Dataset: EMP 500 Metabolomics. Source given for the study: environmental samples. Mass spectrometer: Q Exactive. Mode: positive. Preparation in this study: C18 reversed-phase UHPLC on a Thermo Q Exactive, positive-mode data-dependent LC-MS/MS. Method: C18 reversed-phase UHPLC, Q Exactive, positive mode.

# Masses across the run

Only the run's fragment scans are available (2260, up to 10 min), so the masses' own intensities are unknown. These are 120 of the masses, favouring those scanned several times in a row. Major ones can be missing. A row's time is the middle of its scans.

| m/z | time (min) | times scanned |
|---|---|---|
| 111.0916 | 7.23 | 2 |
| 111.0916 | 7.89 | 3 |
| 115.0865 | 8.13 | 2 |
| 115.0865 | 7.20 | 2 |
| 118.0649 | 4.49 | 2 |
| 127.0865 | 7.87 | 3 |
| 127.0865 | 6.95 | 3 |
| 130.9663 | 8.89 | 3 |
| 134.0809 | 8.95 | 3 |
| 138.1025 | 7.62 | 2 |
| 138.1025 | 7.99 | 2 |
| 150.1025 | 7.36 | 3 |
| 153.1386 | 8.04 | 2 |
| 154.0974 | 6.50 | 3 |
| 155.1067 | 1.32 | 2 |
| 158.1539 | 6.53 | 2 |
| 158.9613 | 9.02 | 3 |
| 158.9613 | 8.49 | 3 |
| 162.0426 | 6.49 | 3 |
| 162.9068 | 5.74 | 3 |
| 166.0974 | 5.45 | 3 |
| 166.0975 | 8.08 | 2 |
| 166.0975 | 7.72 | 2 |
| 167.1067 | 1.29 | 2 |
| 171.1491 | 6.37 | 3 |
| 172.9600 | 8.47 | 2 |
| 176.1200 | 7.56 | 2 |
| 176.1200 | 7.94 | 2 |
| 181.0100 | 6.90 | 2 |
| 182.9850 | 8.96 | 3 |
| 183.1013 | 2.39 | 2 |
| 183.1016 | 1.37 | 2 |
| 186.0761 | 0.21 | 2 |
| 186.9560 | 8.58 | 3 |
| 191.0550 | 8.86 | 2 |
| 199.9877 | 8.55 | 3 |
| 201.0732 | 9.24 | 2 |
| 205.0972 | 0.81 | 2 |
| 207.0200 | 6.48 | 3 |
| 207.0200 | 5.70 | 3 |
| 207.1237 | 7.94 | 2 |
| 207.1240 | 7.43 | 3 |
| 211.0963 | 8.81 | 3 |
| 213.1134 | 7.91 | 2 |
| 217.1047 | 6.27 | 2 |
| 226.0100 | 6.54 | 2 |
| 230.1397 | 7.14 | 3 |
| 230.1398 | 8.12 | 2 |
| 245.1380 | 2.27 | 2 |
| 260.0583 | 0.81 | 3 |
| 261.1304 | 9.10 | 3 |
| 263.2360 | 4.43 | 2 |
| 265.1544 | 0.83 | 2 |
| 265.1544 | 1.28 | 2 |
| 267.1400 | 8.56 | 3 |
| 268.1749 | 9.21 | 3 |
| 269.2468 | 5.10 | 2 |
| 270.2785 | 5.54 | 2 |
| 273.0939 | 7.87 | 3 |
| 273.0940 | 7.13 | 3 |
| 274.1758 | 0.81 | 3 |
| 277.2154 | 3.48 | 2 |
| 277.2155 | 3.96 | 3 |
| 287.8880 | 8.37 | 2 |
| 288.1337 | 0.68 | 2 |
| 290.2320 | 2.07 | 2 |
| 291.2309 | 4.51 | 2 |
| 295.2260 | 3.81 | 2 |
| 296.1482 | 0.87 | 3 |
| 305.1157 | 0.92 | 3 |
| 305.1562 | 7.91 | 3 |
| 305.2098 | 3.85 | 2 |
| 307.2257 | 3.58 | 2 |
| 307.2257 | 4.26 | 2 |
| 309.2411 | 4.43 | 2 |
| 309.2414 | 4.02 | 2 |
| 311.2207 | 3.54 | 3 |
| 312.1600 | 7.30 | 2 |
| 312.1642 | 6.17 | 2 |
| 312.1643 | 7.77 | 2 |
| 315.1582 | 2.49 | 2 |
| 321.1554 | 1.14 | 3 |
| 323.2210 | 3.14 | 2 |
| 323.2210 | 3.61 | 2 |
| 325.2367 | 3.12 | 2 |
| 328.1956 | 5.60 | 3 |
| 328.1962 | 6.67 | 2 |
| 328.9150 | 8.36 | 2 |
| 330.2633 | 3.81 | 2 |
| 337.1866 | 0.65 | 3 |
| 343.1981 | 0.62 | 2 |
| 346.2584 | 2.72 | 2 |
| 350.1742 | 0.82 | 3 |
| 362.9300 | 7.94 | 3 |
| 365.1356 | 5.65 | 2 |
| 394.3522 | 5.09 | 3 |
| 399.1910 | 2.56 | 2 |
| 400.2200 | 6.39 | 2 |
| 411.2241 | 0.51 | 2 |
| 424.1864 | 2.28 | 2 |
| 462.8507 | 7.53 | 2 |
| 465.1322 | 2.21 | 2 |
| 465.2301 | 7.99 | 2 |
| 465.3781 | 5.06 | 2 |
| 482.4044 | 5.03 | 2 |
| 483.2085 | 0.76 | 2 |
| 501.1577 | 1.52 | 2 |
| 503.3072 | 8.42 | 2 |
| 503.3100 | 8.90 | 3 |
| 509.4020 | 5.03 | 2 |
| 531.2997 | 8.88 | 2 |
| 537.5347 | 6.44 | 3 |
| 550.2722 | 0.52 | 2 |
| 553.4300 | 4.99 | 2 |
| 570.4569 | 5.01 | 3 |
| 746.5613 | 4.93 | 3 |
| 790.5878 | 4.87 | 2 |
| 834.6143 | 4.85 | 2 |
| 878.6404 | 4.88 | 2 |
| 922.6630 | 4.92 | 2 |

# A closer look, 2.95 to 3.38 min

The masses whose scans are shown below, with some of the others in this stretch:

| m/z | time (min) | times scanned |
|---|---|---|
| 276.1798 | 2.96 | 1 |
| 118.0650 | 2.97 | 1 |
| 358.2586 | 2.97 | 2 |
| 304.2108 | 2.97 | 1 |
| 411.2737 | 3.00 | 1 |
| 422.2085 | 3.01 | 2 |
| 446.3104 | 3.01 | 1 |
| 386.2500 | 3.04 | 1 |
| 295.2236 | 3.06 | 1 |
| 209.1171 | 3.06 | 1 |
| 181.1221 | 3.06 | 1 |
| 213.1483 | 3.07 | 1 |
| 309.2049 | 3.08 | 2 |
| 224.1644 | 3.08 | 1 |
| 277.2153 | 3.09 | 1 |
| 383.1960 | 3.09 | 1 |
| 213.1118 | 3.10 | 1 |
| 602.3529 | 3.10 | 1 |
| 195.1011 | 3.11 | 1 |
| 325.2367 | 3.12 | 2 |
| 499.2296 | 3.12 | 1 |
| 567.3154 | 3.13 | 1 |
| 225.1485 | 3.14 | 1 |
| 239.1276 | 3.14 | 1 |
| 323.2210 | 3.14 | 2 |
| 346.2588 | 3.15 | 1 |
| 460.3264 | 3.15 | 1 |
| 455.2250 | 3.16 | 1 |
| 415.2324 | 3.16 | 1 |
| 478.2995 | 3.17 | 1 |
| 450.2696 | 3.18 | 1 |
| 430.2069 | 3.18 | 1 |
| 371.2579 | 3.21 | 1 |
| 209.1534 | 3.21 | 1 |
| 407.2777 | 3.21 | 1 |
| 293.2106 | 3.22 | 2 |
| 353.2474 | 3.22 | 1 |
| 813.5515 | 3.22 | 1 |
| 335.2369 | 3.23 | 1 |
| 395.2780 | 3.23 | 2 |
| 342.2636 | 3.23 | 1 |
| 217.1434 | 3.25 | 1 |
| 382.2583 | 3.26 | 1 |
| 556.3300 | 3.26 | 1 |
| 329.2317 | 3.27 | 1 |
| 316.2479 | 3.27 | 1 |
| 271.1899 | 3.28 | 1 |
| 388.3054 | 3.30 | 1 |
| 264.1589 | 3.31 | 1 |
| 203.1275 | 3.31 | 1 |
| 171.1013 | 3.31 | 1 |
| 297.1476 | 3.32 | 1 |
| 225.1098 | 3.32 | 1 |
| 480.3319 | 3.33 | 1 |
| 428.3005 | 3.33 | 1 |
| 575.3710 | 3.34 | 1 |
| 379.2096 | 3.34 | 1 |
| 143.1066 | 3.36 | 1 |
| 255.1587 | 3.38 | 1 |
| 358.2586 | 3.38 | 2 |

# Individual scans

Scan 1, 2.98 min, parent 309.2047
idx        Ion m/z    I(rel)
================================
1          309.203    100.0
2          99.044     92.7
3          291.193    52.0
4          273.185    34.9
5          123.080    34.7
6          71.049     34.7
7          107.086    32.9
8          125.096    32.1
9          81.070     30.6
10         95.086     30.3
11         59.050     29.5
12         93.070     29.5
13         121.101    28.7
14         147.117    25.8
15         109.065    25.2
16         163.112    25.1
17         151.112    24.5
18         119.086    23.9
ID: Precursor loses H2O to 291.193. By mass alone: 147.117 C11H15+, 121.101 C9H13+, 119.086 C9H11+, 107.086 C8H11+, 95.086 C7H11+, 93.070 C7H9+, 81.070 C6H9+, 71.049 C4H7O+, 59.050 C3H7O+. No confident formula. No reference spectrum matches.

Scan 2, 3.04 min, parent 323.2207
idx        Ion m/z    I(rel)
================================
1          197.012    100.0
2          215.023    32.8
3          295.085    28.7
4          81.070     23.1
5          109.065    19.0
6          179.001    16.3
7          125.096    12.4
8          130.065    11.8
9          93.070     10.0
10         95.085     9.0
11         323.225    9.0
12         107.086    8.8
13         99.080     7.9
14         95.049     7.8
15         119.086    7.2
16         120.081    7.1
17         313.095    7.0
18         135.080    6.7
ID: The ion is C19H31O4+. This scan alone may not settle the call. Much of the strong signal is not assigned to this ion.

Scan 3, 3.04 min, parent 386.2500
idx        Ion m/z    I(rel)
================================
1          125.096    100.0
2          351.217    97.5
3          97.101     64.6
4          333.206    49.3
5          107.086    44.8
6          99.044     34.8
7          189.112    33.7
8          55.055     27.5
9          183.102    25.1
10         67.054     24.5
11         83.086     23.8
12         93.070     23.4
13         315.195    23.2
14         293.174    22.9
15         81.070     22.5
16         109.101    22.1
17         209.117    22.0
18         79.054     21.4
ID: Likely formula C20H32O6 ([M+NH4]+, ion C20H36NO6+).
Annotated peaks: m/z 55.055 C4H7+; m/z 67.054 C5H7+; m/z 79.054 C6H7+; m/z 81.070 C6H9+; m/z 83.086 C6H11+; m/z 93.070 C7H9+; m/z 97.101 C7H13+; m/z 99.044 C5H7O2+; m/z 107.086 C8H11+; m/z 109.101 C8H13+; m/z 125.096 C8H13O+; m/z 183.102 C10H15O3+; m/z 189.112 C9H17O4+; m/z 209.117 C12H17O3+; m/z 293.174 C17H25O4+; m/z 315.195 C20H27O3+; m/z 333.206 C20H29O4+ (loss of 2 H2O + NH3); m/z 351.217 C20H31O5+ (loss of H2O + NH3)

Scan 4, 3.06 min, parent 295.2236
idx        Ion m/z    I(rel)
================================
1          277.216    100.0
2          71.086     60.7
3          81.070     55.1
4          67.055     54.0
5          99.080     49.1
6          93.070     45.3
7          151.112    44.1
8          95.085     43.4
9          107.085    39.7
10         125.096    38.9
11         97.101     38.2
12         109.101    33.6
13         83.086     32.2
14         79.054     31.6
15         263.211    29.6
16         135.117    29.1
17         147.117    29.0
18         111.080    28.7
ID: By mass alone: 97.101 C7H13+, 95.085 C7H11+, 93.070 C7H9+, 83.086 C6H11+, 81.070 C6H9+, 79.054 C6H7+, 71.086 C5H11+, 67.055 C5H7+. No confident formula. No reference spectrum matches.

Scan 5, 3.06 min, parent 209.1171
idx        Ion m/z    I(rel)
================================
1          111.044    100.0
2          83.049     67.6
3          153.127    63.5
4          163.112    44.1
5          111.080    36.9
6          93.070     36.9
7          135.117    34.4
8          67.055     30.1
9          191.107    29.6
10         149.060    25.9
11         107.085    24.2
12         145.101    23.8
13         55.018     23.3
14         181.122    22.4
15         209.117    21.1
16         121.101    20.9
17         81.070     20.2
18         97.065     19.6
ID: The ion is C12H17O3+.
Annotated peaks: m/z 55.018 C3H3O+; m/z 67.055 C5H7+; m/z 81.070 C6H9+; m/z 83.049 C5H7O+; m/z 93.070 C7H9+; m/z 97.065 C6H9O+; m/z 107.085 C8H11+; m/z 111.044 C6H7O2+ (loss of C6H10O); m/z 111.080 C7H11O+ (loss of C5H6O2); m/z 121.101 C9H13+ (loss of C3H4O3); m/z 135.117 C10H15+ (loss of C2H2O3); m/z 145.101 C11H13+ (loss of CH2O2 + H2O); m/z 149.060 C9H9O2+ (loss of C3H8O); m/z 153.127 C10H17O+ (loss of C2O2); m/z 163.112 C11H15O+ (loss of CH2O2); m/z 181.122 C11H17O2+ (loss of CO); m/z 191.107 C12H15O2+ (loss of H2O); m/z 209.117 C12H17O3+ precursor

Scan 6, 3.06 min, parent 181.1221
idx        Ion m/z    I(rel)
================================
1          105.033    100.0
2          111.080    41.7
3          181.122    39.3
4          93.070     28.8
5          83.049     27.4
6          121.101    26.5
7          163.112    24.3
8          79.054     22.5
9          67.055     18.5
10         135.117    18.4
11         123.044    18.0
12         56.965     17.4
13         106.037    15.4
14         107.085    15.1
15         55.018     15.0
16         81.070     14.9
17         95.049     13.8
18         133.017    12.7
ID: The ion is C11H17O2+.
Annotated peaks: m/z 55.018 C3H3O+; m/z 67.055 C5H7+; m/z 79.054 C6H7+; m/z 81.070 C6H9+; m/z 83.049 C5H7O+ (loss of C6H10O); m/z 93.070 C7H9+ (loss of C4H8O2); m/z 95.049 C6H7O+ (loss of C5H10O); m/z 107.085 C8H11+ (loss of C3H6O2); m/z 111.080 C7H11O+ (loss of C4H6O); m/z 121.101 C9H13+ (loss of C2H4O2); m/z 123.044 C7H7O2+ (loss of C4H10); m/z 135.117 C10H15+ (loss of CH2O2); m/z 163.112 C11H15O+ (loss of H2O); m/z 181.122 C11H17O2+ precursor

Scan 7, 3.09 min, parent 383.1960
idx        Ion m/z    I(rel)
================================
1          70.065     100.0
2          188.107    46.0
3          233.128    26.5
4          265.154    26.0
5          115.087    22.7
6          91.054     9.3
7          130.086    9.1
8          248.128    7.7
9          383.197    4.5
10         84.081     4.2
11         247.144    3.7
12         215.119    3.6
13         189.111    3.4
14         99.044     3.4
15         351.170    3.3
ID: Likely formula C22H26N2O4 ([M+H]+, ion C22H27N2O4+). Class: Carboxylic acids and derivatives.
Annotated peaks: m/z 70.065 C4H8N+; m/z 84.081 C5H10N+; m/z 91.054 C7H7+; m/z 115.087 C5H11N2O+; m/z 130.086 C6H12NO2+; m/z 188.107 C12H14NO+; m/z 233.128 C13H17N2O2+; m/z 248.128 C14H18NO3+; m/z 265.154 C14H21N2O3+; m/z 383.197 C22H27N2O4+ precursor
Chance of each structure for C22H26N2O4 [M+H]+: 0.15 COC(=O)C(CCCNC(=O)Cc1ccccc1)NC(=O)Cc1ccccc1 (in silico); 0.85 not listed

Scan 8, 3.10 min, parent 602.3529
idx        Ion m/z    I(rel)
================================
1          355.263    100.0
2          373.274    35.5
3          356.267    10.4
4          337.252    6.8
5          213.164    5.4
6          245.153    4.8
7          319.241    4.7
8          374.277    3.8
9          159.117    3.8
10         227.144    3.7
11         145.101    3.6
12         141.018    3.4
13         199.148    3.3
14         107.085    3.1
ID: The ion is C30H52NO11+. Much of the strong signal is not assigned to this ion.

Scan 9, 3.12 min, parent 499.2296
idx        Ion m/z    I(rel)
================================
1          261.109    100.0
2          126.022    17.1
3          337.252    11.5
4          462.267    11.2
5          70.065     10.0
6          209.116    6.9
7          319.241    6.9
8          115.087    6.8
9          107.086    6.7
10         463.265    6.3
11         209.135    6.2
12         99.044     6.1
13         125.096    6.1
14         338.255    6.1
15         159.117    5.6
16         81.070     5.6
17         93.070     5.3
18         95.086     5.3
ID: By mass alone: 159.117 C12H15+, 115.087 C5H11N2O+, 107.086 C8H11+, 95.086 C7H11+, 93.070 C7H9+, 81.070 C6H9+, 70.065 C4H8N+. No confident formula. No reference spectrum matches.

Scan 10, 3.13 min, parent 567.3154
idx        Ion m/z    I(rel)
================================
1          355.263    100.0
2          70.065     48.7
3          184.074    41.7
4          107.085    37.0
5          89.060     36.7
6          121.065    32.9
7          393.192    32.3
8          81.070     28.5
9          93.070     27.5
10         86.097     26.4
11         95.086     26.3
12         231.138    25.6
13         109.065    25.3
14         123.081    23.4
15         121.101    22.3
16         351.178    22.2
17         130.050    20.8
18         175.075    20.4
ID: By mass alone: 130.050 C5H8NO3+, 121.101 C9H13+, 107.085 C8H11+, 95.086 C7H11+, 93.070 C7H9+, 89.060 C4H9O2+, 86.097 C5H12N+, 81.070 C6H9+, 70.065 C4H8N+. No confident formula. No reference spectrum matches.

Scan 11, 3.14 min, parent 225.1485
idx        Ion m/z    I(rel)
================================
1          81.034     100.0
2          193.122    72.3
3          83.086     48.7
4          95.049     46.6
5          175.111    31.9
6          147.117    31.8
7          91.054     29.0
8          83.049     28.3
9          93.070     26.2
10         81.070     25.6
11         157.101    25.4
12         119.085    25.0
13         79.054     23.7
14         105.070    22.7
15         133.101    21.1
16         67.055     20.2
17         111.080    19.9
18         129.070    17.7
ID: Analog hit: FA 18:4;O | [M+H]+ | delta -68.0626 | -C5H8. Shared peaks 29, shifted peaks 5. Formula C13H20O3, [M+H]+. The link is tentative.
Annotated peaks: m/z 67.055 C5H7+; m/z 79.054 C6H7+; m/z 81.034 C5H5O+; m/z 81.070 C6H9+; m/z 83.049 C5H7O+; m/z 83.086 C6H11+; m/z 91.054 C7H7+; m/z 93.070 C7H9+; m/z 95.049 C6H7O+; m/z 105.070 C8H9+; m/z 111.080 C7H11O+; m/z 119.085 C9H11+; m/z 133.101 C10H13+ (loss of C3H8O3); m/z 147.117 C11H15+ (loss of C2H6O3)

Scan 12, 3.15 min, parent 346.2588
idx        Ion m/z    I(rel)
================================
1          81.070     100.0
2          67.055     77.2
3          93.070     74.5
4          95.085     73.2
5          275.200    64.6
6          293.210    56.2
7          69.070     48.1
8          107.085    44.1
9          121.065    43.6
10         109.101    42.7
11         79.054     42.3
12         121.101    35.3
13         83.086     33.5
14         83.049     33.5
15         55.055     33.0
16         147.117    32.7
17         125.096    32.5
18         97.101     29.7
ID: The ion is C18H36NO5+.
Annotated peaks: m/z 55.055 C4H7+; m/z 67.055 C5H7+; m/z 69.070 C5H9+; m/z 79.054 C6H7+; m/z 81.070 C6H9+; m/z 83.049 C5H7O+; m/z 83.086 C6H11+; m/z 93.070 C7H9+; m/z 95.085 C7H11+; m/z 97.101 C7H13+; m/z 107.085 C8H11+; m/z 109.101 C8H13+; m/z 121.065 C8H9O+; m/z 121.101 C9H13+; m/z 125.096 C8H13O+; m/z 147.117 C11H15+; m/z 275.200 C18H27O2+; m/z 293.210 C18H29O3+ (loss of 2 H2O + NH3)

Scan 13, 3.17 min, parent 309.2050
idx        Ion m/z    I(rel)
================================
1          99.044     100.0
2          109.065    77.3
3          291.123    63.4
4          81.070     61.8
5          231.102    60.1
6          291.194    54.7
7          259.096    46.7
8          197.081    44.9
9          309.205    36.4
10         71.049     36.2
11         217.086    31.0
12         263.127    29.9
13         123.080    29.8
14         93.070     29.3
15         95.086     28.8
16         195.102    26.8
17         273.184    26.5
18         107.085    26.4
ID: The ion is C18H29O4+.
Annotated peaks: m/z 71.049 C4H7O+; m/z 81.070 C6H9+; m/z 93.070 C7H9+; m/z 95.086 C7H11+; m/z 99.044 C5H7O2+; m/z 107.085 C8H11+; m/z 109.065 C7H9O+; m/z 123.080 C8H11O+; m/z 195.102 C11H15O3+; m/z 197.081 C10H13O4+; m/z 273.184 C18H25O2+ (loss of 2 H2O); m/z 291.194 C18H27O3+ (loss of H2O); m/z 309.205 C18H29O4+ precursor

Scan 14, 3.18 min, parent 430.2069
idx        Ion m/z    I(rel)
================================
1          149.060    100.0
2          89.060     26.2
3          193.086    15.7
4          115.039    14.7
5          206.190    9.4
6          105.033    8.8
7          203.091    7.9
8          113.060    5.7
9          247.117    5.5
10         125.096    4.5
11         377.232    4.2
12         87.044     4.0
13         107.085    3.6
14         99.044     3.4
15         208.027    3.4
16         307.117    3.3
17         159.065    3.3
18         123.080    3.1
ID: Likely formula C20H28O9 ([M+NH4]+, ion C20H32NO9+).
Annotated peaks: m/z 89.060 C4H9O2+; m/z 105.033 C7H5O+; m/z 113.060 C6H9O2+; m/z 115.039 C5H7O3+; m/z 125.096 C8H13O+; m/z 149.060 C9H9O2+; m/z 193.086 C11H13O3+; m/z 203.091 C9H15O5+; m/z 206.190 C14H24N+; m/z 247.117 C11H19O6+
Chance of each structure for C20H28O9 [M+NH4]+: 0.13 O=C(CCCC(=O)OCCOCCOC(=O)c1ccccc1)OCCOCCO (in silico); 0.87 not listed

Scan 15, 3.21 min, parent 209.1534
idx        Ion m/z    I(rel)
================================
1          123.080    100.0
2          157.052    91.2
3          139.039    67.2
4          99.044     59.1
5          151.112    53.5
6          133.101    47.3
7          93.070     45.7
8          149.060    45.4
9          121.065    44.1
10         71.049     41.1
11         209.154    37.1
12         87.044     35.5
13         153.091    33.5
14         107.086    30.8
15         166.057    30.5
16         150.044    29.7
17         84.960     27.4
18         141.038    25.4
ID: The ion is C13H21O2+.
Annotated peaks: m/z 71.049 C4H7O+; m/z 87.044 C4H7O2+; m/z 93.070 C7H9+; m/z 99.044 C5H7O2+; m/z 107.086 C8H11+; m/z 121.065 C8H9O+ (loss of C5H12O); m/z 123.080 C8H11O+ (loss of C5H10O); m/z 133.101 C10H13+ (loss of C3H8O2); m/z 151.112 C10H15O+ (loss of C3H6O); m/z 153.091 C9H13O2+ (loss of C4H8); m/z 209.154 C13H21O2+ precursor

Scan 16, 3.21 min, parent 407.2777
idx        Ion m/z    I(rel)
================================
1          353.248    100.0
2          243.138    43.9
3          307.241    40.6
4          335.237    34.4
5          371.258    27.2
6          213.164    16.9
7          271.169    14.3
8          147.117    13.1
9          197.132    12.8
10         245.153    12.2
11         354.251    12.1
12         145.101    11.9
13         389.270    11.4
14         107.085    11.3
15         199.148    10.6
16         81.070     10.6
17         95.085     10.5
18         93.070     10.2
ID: Neutral formula C24H38O5 ([M+H]+); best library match 3-alpha-7-beta-12-keto, SMILES CC(CCC(=O)O)C1CCC2C3C(O)CC4CC(O)CCC4(C)C3CC(=O)C12C.
Annotated peaks: m/z 81.070 C6H9+; m/z 93.070 C7H9+; m/z 95.085 C7H11+; m/z 107.085 C8H11+; m/z 145.101 C11H13+; m/z 147.117 C11H15+; m/z 197.132 C15H17+; m/z 199.148 C15H19+; m/z 213.164 C16H21+; m/z 245.153 C16H21O2+; m/z 307.241 C23H31+; m/z 335.237 C24H31O+; m/z 353.248 C24H33O2+ (loss of 3 H2O); m/z 371.258 C24H35O3+ (loss of 2 H2O); m/z 389.270 C24H37O4+ (loss of H2O)

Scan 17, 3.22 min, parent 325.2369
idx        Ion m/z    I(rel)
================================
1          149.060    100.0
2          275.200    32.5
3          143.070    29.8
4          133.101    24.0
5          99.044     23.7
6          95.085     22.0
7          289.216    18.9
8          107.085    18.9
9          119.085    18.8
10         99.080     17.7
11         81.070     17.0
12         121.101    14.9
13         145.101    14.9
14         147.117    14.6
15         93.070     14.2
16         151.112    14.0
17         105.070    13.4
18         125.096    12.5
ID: Likely formula C19H32O4 ([M+H]+, ion C19H33O4+).
Annotated peaks: m/z 81.070 C6H9+; m/z 93.070 C7H9+; m/z 95.085 C7H11+; m/z 99.044 C5H7O2+; m/z 99.080 C6H11O+; m/z 105.070 C8H9+; m/z 107.085 C8H11+; m/z 119.085 C9H11+; m/z 121.101 C9H13+; m/z 125.096 C8H13O+; m/z 133.101 C10H13+; m/z 143.070 C7H11O3+; m/z 145.101 C11H13+; m/z 147.117 C11H15+; m/z 149.060 C9H9O2+; m/z 151.112 C10H15O+; m/z 275.200 C18H27O2+; m/z 289.216 C19H29O2+ (loss of 2 H2O)

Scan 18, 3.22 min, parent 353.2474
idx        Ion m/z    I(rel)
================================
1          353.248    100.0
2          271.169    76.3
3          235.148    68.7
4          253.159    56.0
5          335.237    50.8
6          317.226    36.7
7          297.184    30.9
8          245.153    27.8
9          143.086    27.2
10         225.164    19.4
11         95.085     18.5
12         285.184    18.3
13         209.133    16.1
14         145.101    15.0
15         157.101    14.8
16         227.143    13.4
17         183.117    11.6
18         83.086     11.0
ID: The ion is C24H33O2+.
Annotated peaks: m/z 83.086 C6H11+; m/z 95.085 C7H11+; m/z 143.086 C11H11+; m/z 145.101 C11H13+; m/z 157.101 C12H13+; m/z 183.117 C14H15+; m/z 209.133 C16H17+; m/z 225.164 C17H21+; m/z 227.143 C16H19O+; m/z 235.148 C18H19+; m/z 245.153 C16H21O2+; m/z 253.159 C18H21O+; m/z 271.169 C18H23O2+ (loss of C6H10); m/z 285.184 C19H25O2+ (loss of C5H8); m/z 297.184 C20H25O2+ (loss of C4H8); m/z 317.226 C24H29+ (loss of 2 H2O); m/z 335.237 C24H31O+ (loss of H2O); m/z 353.248 C24H33O2+ precursor

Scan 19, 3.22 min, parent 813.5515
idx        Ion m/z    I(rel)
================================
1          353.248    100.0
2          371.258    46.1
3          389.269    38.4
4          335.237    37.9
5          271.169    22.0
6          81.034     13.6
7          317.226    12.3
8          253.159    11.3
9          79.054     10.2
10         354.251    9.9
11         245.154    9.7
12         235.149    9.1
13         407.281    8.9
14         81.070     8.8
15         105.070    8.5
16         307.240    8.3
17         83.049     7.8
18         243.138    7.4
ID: Elutes with scan 16, and together they fit one molecule, C24H38O5, as [M+H]+ there and [2M+H]+ here. The ion is then C48H77O10+.
Annotated peaks: m/z 79.054 C6H7+; m/z 81.034 C5H5O+; m/z 81.070 C6H9+; m/z 83.049 C5H7O+; m/z 105.070 C8H9+; m/z 235.149 C18H19+; m/z 243.138 C16H19O2+; m/z 245.154 C16H21O2+; m/z 253.159 C18H21O+; m/z 271.169 C18H23O2+; m/z 307.240 C23H31+; m/z 317.226 C24H29+; m/z 335.237 C24H31O+; m/z 353.248 C24H33O2+; m/z 371.258 C24H35O3+; m/z 389.269 C24H37O4+; m/z 407.281 C24H39O5+

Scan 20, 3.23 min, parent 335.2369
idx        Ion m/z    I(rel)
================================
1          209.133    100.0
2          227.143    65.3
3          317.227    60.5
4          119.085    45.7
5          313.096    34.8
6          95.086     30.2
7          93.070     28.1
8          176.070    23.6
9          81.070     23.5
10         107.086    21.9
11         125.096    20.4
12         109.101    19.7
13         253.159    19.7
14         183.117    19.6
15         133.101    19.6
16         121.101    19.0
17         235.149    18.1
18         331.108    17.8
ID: Best ion formula, uncertain: C24H31O+. May be an in-source fragment.
Annotated peaks: m/z 81.070 C6H9+; m/z 93.070 C7H9+; m/z 95.086 C7H11+; m/z 107.086 C8H11+; m/z 109.101 C8H13+; m/z 119.085 C9H11+; m/z 121.101 C9H13+; m/z 125.096 C8H13O+; m/z 133.101 C10H13+; m/z 183.117 C14H15+; m/z 209.133 C16H17+; m/z 227.143 C16H19O+; m/z 235.149 C18H19+; m/z 253.159 C18H21O+ (loss of C6H10); m/z 317.227 C24H29+ (loss of H2O)

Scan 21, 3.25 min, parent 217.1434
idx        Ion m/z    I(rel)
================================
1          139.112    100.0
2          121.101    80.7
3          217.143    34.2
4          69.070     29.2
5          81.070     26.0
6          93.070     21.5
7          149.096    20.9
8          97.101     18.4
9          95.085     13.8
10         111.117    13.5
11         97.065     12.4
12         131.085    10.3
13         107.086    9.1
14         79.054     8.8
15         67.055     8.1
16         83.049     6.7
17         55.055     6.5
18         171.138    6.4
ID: 10-Methoxy-10-oxodecanoic acid, C11H20O4, [M+H]+, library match (level 2). SMILES COC(=O)CCCCCCCCC(=O)O.
Annotated peaks: m/z 55.055 C4H7+; m/z 67.055 C5H7+; m/z 69.070 C5H9+; m/z 79.054 C6H7+; m/z 81.070 C6H9+; m/z 83.049 C5H7O+; m/z 93.070 C7H9+; m/z 95.085 C7H11+; m/z 97.065 C6H9O+; m/z 97.101 C7H13+; m/z 107.086 C8H11+; m/z 111.117 C8H15+; m/z 121.101 C9H13+; m/z 131.085 C10H11+; m/z 139.112 C9H15O+ (loss of C2H6O3); m/z 149.096 C10H13O+; m/z 171.138 C10H19O2+ (loss of CH2O2); m/z 217.143 C11H21O4+ precursor

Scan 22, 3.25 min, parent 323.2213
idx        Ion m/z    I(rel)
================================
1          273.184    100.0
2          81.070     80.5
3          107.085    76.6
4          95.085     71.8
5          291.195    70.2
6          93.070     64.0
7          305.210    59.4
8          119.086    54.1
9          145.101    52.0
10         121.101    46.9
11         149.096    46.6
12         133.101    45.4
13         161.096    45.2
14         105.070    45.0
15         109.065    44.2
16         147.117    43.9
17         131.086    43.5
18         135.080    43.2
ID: The ion is C19H31O4+.
Annotated peaks: m/z 81.070 C6H9+; m/z 93.070 C7H9+; m/z 95.085 C7H11+; m/z 105.070 C8H9+; m/z 107.085 C8H11+; m/z 109.065 C7H9O+; m/z 119.086 C9H11+; m/z 121.101 C9H13+; m/z 131.086 C10H11+; m/z 133.101 C10H13+; m/z 135.080 C9H11O+; m/z 145.101 C11H13+; m/z 147.117 C11H15+; m/z 149.096 C10H13O+; m/z 161.096 C11H13O+; m/z 273.184 C18H25O2+; m/z 291.195 C18H27O3+ (loss of CH4O); m/z 305.210 C19H29O3+ (loss of H2O)

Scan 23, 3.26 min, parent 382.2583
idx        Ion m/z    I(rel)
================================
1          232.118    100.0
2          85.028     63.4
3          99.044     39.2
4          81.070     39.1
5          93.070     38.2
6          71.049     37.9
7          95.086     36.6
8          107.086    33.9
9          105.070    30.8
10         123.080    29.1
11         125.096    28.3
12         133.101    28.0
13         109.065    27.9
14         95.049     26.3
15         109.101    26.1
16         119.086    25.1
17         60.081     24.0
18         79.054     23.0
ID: [M+H]+ of CAR 14:3;O, C21H35NO5 (rule-based lipid annotation).
Annotated peaks: m/z 60.081 C3H10N+; m/z 71.049 C4H7O+; m/z 79.054 C6H7+; m/z 81.070 C6H9+; m/z 85.028 C4H5O2+; m/z 93.070 C7H9+; m/z 95.049 C6H7O+; m/z 95.086 C7H11+; m/z 99.044 C5H7O2+; m/z 105.070 C8H9+; m/z 107.086 C8H11+; m/z 109.065 C7H9O+; m/z 109.101 C8H13+; m/z 119.086 C9H11+; m/z 123.080 C8H11O+; m/z 125.096 C8H13O+; m/z 133.101 C10H13+; m/z 232.118 C10H18NO5+

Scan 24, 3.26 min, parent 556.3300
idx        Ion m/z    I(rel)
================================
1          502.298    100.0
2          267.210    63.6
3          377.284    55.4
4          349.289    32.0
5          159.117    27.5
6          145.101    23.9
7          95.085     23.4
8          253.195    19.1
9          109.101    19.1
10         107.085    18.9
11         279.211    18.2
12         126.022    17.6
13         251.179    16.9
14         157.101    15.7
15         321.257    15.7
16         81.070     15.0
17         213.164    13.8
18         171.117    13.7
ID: Likely formula C29H49NO7S ([M+H]+, ion C29H50NO7S+). Class: Steroids and steroid derivatives.
Annotated peaks: m/z 81.070 C6H9+; m/z 95.085 C7H11+; m/z 107.085 C8H11+; m/z 109.101 C8H13+; m/z 126.022 C2H8NO3S+; m/z 145.101 C11H13+; m/z 157.101 C12H13+; m/z 159.117 C12H15+; m/z 171.117 C13H15+; m/z 213.164 C16H21+; m/z 251.179 C19H23+; m/z 253.195 C19H25+; m/z 267.210 C20H27+; m/z 279.211 C21H27+; m/z 349.289 C26H37+; m/z 377.284 C27H37O+; m/z 502.298 C29H44NO4S+ (loss of 3 H2O)

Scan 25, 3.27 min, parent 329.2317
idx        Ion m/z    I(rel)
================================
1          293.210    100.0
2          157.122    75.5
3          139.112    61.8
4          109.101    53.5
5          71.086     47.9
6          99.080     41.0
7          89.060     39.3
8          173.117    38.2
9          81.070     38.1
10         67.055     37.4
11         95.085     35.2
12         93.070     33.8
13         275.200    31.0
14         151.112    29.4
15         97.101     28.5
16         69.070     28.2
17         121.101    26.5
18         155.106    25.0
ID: Likely formula C18H32O5 ([M+H]+, ion C18H33O5+).
Annotated peaks: m/z 67.055 C5H7+; m/z 69.070 C5H9+; m/z 71.086 C5H11+; m/z 81.070 C6H9+; m/z 93.070 C7H9+; m/z 95.085 C7H11+; m/z 97.101 C7H13+; m/z 99.080 C6H11O+; m/z 109.101 C8H13+; m/z 121.101 C9H13+; m/z 139.112 C9H15O+; m/z 151.112 C10H15O+; m/z 155.106 C9H15O2+; m/z 157.122 C9H17O2+; m/z 173.117 C9H17O3+; m/z 275.200 C18H27O2+ (loss of 3 H2O); m/z 293.210 C18H29O3+ (loss of 2 H2O)

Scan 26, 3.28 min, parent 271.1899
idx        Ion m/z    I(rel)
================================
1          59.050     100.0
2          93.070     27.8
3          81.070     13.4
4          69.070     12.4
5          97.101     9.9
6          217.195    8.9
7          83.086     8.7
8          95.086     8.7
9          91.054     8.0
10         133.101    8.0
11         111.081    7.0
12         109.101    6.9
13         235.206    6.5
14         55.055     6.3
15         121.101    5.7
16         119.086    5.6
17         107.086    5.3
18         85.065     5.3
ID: Likely formula C15H26O4 ([M+H]+, ion C15H27O4+).
Annotated peaks: m/z 55.055 C4H7+; m/z 59.050 C3H7O+; m/z 69.070 C5H9+; m/z 81.070 C6H9+; m/z 83.086 C6H11+; m/z 85.065 C5H9O+; m/z 91.054 C7H7+; m/z 93.070 C7H9+; m/z 95.086 C7H11+; m/z 97.101 C7H13+; m/z 107.086 C8H11+; m/z 109.101 C8H13+; m/z 111.081 C7H11O+; m/z 119.086 C9H11+; m/z 121.101 C9H13+; m/z 133.101 C10H13+

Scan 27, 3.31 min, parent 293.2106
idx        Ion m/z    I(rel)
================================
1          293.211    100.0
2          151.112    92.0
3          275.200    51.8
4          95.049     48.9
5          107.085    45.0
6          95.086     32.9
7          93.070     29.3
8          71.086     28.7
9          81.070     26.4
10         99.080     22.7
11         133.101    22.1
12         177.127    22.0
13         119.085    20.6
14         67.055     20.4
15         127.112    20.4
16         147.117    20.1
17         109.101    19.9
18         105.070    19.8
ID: Comes out with scan 25, and together they fit one molecule, C18H32O5, as [M+H]+ there and [M+H-2H2O]+ here. The ion is then C18H29O3+.
Annotated peaks: m/z 67.055 C5H7+; m/z 71.086 C5H11+; m/z 81.070 C6H9+; m/z 93.070 C7H9+; m/z 95.049 C6H7O+; m/z 95.086 C7H11+; m/z 99.080 C6H11O+; m/z 105.070 C8H9+; m/z 107.085 C8H11+; m/z 109.101 C8H13+; m/z 119.085 C9H11+; m/z 127.112 C8H15O+; m/z 133.101 C10H13+; m/z 147.117 C11H15+; m/z 151.112 C10H15O+; m/z 177.127 C12H17O+; m/z 275.200 C18H27O2+ (loss of H2O); m/z 293.211 C18H29O3+ precursor

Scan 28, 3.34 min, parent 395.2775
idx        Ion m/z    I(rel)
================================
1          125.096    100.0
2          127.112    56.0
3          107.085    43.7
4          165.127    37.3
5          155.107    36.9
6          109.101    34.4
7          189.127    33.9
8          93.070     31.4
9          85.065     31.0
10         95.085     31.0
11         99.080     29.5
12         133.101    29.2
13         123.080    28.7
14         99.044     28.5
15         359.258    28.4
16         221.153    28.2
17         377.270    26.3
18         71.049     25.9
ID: The ion is C23H39O5+.
Annotated peaks: m/z 71.049 C4H7O+; m/z 85.065 C5H9O+; m/z 93.070 C7H9+; m/z 95.085 C7H11+; m/z 99.044 C5H7O2+; m/z 99.080 C6H11O+; m/z 107.085 C8H11+; m/z 109.101 C8H13+; m/z 123.080 C8H11O+; m/z 125.096 C8H13O+; m/z 127.112 C8H15O+; m/z 133.101 C10H13+; m/z 155.107 C9H15O2+; m/z 165.127 C11H17O+; m/z 189.127 C13H17O+; m/z 221.153 C14H21O2+; m/z 359.258 C23H35O3+ (loss of 2 H2O); m/z 377.270 C23H37O4+ (loss of H2O)

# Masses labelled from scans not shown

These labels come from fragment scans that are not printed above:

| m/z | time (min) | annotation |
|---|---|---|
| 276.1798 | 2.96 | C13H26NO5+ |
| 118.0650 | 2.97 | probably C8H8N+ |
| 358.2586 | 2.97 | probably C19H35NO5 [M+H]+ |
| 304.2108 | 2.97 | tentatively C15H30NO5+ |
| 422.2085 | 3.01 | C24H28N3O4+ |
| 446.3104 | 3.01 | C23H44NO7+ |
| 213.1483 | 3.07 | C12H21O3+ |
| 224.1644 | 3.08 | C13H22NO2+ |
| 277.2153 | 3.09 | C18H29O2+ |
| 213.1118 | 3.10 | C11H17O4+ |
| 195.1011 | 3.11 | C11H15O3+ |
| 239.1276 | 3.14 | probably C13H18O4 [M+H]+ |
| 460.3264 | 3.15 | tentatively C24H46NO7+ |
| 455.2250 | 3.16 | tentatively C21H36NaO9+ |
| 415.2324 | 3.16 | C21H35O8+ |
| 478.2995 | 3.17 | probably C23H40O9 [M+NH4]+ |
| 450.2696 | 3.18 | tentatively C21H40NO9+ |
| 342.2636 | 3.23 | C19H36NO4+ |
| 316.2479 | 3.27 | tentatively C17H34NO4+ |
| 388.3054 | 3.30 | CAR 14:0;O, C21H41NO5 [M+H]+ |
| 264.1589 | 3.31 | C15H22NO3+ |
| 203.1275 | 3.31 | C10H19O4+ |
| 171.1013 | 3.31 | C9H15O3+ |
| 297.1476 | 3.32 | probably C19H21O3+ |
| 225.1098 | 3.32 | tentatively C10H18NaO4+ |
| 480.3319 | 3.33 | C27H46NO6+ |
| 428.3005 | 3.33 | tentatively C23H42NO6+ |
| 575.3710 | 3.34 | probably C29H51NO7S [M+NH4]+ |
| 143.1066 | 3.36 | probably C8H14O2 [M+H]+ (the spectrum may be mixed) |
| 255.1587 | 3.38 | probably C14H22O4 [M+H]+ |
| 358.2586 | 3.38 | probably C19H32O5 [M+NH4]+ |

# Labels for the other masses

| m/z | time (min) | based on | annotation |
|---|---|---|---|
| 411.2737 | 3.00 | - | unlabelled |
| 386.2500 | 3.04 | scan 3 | probably C20H32O6 [M+NH4]+ |
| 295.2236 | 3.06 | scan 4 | unlabelled |
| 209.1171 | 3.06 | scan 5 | C12H17O3+ |
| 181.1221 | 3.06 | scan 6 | C11H17O2+ |
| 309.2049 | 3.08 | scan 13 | C18H29O4+ |
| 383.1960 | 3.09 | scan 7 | probably C22H26N2O4 [M+H]+ |
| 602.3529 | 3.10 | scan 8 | probably C30H52NO11+ (the spectrum may be mixed) |
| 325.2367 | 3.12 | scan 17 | probably C19H32O4 [M+H]+ |
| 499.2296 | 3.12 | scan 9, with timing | probably [2M+Na]+ of the molecule that gives 239.1276 (C13H18O4) |
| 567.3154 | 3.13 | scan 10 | unlabelled |
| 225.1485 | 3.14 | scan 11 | probably C13H20O3 [M+H]+ |
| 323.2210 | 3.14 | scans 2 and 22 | probably C19H31O4+ (the spectrum may be mixed) |
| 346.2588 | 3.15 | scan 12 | C18H36NO5+ |
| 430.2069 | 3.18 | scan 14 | probably C20H28O9 [M+NH4]+ |
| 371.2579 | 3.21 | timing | probably [M+H-2H2O]+ of the molecule that gives 407.2777 (putatively 3-alpha-7-beta-12-keto) |
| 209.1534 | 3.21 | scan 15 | C13H21O2+ |
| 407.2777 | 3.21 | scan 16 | putatively 3-alpha-7-beta-12-keto, C24H38O5 [M+H]+ |
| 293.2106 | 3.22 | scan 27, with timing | probably [M+H-2H2O]+ of the molecule that gives 329.2317 (C18H32O5) |
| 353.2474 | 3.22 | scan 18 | C24H33O2+ |
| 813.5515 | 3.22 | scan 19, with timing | probably [2M+H]+ of the molecule that gives 407.2777 (putatively 3-alpha-7-beta-12-keto) |
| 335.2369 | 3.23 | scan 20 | tentatively C24H31O+ |
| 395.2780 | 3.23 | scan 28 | C23H39O5+ |
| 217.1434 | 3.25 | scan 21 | putatively 10-Methoxy-10-oxodecanoic acid, C11H20O4 [M+H]+, usually a lab contaminant |
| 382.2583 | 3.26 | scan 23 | CAR 14:3;O, C21H35NO5 [M+H]+ |
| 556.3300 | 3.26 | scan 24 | probably C29H49NO7S [M+H]+ |
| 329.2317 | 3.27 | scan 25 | probably C18H32O5 [M+H]+ |
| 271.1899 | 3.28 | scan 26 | probably C15H26O4 [M+H]+ |
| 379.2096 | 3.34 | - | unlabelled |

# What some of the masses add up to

- At 3.14 min, 2 masses probably come from one molecule, C13H18O4: 239.1276 [M+H]+ and 499.2296 [2M+Na]+.
- At 3.21 min, 3 masses probably come from one molecule, putatively 3-alpha-7-beta-12-keto (C24H38O5): 407.2777 [M+H]+, 371.2579 [M+H-2H2O]+ and 813.5515 [2M+H]+.
- At 3.27 min, 2 masses probably come from one molecule, C18H32O5: 329.2317 [M+H]+ and 293.2106 [M+H-2H2O]+.